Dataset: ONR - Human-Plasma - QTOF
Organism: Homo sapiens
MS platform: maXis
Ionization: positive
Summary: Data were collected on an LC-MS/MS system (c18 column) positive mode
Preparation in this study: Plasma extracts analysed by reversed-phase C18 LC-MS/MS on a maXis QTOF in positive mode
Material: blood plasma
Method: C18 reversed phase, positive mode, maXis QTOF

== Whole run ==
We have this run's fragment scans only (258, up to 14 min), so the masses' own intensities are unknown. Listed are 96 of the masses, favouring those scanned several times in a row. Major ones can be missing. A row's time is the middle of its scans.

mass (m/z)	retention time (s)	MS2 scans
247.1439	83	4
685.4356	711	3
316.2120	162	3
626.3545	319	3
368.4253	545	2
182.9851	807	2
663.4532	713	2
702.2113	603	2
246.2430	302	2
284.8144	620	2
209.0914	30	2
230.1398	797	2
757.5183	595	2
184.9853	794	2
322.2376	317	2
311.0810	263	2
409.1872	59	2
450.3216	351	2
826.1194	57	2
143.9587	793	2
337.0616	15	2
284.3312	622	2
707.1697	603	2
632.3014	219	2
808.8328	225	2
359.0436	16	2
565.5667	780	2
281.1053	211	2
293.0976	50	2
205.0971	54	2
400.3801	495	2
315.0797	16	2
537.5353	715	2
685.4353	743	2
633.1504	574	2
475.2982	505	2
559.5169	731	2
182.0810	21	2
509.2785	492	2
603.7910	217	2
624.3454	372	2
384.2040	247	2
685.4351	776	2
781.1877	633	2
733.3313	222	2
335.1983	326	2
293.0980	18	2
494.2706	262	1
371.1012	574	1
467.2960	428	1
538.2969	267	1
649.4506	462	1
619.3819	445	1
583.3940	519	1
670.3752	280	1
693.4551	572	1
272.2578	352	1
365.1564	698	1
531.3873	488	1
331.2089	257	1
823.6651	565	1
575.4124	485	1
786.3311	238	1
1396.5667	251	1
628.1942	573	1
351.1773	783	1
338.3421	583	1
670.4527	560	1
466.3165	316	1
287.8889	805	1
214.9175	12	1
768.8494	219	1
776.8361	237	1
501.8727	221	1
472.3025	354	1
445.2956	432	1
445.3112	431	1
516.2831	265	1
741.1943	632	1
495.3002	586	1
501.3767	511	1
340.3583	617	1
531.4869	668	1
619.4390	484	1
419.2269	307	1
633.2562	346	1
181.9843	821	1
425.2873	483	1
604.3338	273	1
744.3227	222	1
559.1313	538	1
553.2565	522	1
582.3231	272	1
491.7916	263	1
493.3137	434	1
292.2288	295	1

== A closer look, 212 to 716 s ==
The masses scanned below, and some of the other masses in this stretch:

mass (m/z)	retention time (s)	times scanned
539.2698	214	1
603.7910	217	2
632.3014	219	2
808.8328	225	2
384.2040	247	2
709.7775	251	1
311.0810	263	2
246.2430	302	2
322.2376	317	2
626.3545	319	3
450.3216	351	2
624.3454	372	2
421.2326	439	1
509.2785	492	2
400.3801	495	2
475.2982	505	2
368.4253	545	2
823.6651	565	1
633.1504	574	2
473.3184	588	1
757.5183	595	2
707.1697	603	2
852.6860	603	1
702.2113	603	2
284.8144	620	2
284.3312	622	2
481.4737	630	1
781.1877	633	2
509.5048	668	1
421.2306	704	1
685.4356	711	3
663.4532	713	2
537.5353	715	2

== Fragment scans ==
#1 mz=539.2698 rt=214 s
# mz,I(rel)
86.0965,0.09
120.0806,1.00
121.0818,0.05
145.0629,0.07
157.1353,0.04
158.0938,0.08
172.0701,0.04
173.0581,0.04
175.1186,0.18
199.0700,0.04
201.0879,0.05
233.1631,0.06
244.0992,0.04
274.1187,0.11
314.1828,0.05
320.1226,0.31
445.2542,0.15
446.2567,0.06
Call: Low-mass fragments fit 120.0806 C8H10N+, 86.0965 C5H12N+. No confident formula. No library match.

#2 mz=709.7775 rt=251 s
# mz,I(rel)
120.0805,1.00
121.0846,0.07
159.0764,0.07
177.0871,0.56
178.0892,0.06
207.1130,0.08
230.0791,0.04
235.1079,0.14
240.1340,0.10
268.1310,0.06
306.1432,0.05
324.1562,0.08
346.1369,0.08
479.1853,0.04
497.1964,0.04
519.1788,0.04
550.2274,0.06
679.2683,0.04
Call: Low-mass fragments fit 159.0764 C6H11N2O3+, 120.0805 C8H10N+. No confident formula. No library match.

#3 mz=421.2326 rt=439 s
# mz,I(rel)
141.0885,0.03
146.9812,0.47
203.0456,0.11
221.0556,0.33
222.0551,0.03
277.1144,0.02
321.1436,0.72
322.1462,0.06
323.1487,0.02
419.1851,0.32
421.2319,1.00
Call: Ion formula C18H39NaO7P+; adduct and structure open. Likely class: Organic phosphoric acids and derivatives.
Peak assignments:
- 141.0885: C6H14NaO2+
- 146.9812: C2H5NaO4P+
- 221.0556: C6H15NaO5P+
- 321.1436: C12H27NaO6P+
- 421.2319: C18H39NaO7P+ (precursor)

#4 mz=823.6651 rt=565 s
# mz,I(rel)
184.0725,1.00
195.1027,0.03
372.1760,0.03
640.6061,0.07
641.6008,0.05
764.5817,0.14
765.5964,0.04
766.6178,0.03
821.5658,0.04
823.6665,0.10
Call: Best ion formula, uncertain: C46H93N2NaO6P+.

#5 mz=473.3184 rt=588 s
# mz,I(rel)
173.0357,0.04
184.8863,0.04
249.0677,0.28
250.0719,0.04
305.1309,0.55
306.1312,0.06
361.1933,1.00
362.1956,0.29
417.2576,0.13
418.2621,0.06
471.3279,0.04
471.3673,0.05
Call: Ion C29H46O3P+, likely [M+H]+ of C29H45O3P; structure open. Likely class: Benzene and substituted derivatives.
Peak assignments:
- 249.0677: C13H14O3P+
- 305.1309: C17H22O3P+
- 361.1933: C21H30O3P+
Structure candidates for C29H45O3P [M+H]+, most likely first:
- CC(C)(C)c1ccc(OP(C)(=O)Oc2ccc(C(C)(C)C)cc2C(C)(C)C)c(C(C)(C)C)c1 0.25
- bis(2,4-ditert-butylphenyl) methyl phosphite, COP(Oc1ccc(C(C)(C)C)cc1C(C)(C)C)Oc1ccc(C(C)(C)C)cc1C(C)(C)C 0.14
- Cc1cc(C(C)(C)C)c(OP(O)Oc2ccc(C(C)(C)C)cc2C(C)(C)C)c(C(C)(C)C)c1 0.11
- not listed 0.50

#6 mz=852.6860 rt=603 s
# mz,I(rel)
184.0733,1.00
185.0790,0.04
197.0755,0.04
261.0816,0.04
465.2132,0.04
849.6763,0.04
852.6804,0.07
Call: [M+H]+ of PC O-42:4, C50H94NO7P (rule-based lipid annotation).
Peak assignments:
- 184.0733: C5H15NO4P+
- 852.6804: C50H95NO7P+ (precursor)

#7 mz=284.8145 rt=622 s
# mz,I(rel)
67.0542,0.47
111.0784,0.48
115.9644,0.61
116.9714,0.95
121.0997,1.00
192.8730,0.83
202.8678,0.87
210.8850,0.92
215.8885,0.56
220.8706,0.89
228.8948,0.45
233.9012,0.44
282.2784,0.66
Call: Reads as inorganic or metal-containing ion.

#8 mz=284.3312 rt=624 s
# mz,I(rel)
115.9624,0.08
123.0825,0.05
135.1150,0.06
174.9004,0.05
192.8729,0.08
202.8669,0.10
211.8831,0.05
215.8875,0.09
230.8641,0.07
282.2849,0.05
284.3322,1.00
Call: Best ion formula, uncertain: C19H42N+.

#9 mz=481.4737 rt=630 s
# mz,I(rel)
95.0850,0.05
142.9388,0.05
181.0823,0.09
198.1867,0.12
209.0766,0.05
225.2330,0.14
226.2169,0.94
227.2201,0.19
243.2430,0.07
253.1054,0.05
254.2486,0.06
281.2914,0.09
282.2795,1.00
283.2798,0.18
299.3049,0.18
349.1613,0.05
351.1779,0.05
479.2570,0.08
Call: Ion C30H61N2O2+, likely [M+H]+ of C30H60N2O2; structure open.
Peak assignments:
- 95.0850: C7H11+
- 225.2330: C14H29N2+
- 226.2169: C14H28NO+
- 243.2430: C14H31N2O+
- 254.2486: C16H32NO+
- 282.2795: C18H36NO+
- 299.3049: C18H39N2O+
Structure candidates for C30H60N2O2 [M+H]+, most likely first:
- CCCCCCCCCCCCCCCC(=O)NCCNC(=O)CCCCCCCCCCC (in silico) 0.18
- not listed 0.82

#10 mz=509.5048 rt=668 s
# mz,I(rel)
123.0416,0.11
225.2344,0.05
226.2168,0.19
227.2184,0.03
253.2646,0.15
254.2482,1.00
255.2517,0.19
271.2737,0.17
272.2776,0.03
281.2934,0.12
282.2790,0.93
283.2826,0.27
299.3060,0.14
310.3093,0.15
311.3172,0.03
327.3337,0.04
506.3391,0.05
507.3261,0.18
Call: Ion C32H65N2O2+, likely [M+H]+ of C32H64N2O2; structure open. Likely class: Fatty Acyls.
Peak assignments:
- 226.2168: C14H28NO+
- 254.2482: C16H32NO+
- 271.2737: C16H35N2O+
- 282.2790: C18H36NO+
- 299.3060: C18H39N2O+
- 310.3093: C20H40NO+
Structure candidates for C32H64N2O2 [M+H]+, most likely first:
- N-[2-(tetradecanoylamino)ethyl]hexadecanamide, CCCCCCCCCCCCCCCC(=O)NCCNC(=O)CCCCCCCCCCCCC 0.50
- not listed 0.50

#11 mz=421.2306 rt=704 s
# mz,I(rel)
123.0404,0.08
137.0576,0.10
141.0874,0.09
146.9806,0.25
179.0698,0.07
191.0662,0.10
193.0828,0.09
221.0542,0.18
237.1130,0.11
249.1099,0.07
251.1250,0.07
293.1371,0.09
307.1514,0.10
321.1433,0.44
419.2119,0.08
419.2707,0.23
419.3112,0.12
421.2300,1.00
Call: Best ion formula, uncertain: C20H34N2NaO6+.
Peak assignments:
- 123.0404: C2H7N2O4+
- 137.0576: C6H10NaO2+
- 146.9806: C4N2NaO3+
- 179.0698: C10H11O3+
- 191.0662: C6H11N2O5+
- 193.0828: C9H14NaO3+
- 249.1099: C12H18NaO4+
- 251.1250: C12H20NaO4+
- 293.1371: C16H21O5+
- 307.1514: C15H24NaO5+
- 421.2300: C20H34N2NaO6+ (precursor)

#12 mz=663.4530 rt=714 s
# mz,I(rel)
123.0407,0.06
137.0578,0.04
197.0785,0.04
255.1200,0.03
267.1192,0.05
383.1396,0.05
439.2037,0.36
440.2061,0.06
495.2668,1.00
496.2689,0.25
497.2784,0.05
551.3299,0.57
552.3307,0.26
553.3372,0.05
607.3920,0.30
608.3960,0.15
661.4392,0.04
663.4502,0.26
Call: [M+H]+, C42H63O4P, CC(C)(C)c1ccc(OP(=O)(Oc2ccc(C(C)(C)C)cc2C(C)(C)C)Oc2ccc(C(C)(C)C)cc2C(C)(C)C)c(C(C)(C)C)c1, Tris(2,4-di-tert-butylphenyl)phosphate [level 2]. Class: Organic acids and derivatives / Organic phosphoric acids and derivatives.
Peak assignments:
- 383.1396: C22H24O4P+
- 439.2037: C26H32O4P+
- 495.2668: C30H40O4P+
- 551.3299: C34H48O4P+
- 607.3920: C38H56O4P+
- 663.4502: C42H64O4P+ (precursor)

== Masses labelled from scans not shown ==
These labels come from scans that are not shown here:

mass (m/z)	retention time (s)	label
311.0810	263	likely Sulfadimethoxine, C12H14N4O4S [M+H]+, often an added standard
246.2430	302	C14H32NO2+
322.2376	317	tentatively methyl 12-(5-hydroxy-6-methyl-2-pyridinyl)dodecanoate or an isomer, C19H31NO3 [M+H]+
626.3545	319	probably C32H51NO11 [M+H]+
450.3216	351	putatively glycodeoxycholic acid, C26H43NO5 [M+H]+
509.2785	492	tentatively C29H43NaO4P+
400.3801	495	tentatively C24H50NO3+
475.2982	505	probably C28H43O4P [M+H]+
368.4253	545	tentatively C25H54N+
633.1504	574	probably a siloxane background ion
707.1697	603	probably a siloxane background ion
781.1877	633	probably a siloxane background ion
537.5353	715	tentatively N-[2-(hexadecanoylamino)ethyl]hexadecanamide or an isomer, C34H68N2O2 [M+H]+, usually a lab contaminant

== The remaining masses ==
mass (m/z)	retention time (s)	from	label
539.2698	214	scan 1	not assigned
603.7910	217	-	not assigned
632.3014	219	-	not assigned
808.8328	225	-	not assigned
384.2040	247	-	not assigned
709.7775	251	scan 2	not assigned
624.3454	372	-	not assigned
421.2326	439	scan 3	C18H39NaO7P+
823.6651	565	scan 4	tentatively C46H93N2NaO6P+
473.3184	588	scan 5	probably C29H45O3P [M+H]+
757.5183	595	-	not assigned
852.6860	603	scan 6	PC O-42:4, C50H94NO7P [M+H]+
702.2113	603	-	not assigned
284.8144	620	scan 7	probably an inorganic or metal-containing ion
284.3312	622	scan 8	tentatively C19H42N+
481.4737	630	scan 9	probably C30H60N2O2 [M+H]+
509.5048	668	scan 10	probably C32H64N2O2 [M+H]+
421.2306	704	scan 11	tentatively C20H34N2NaO6+
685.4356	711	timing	probably [M+Na]+ of the molecule that gives 663.4532 (putatively Tris(2,4-di-tert-butylphenyl)phosphate), usually a lab contaminant
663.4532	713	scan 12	putatively Tris(2,4-di-tert-butylphenyl)phosphate, C42H63O4P [M+H]+, usually a lab contaminant

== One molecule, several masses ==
- At 713 s, 2 masses probably come from one molecule, putatively Tris(2,4-di-tert-butylphenyl)phosphate (C42H63O4P), usually a lab contaminant: 663.4532 [M+H]+ and 685.4356 [M+Na]+.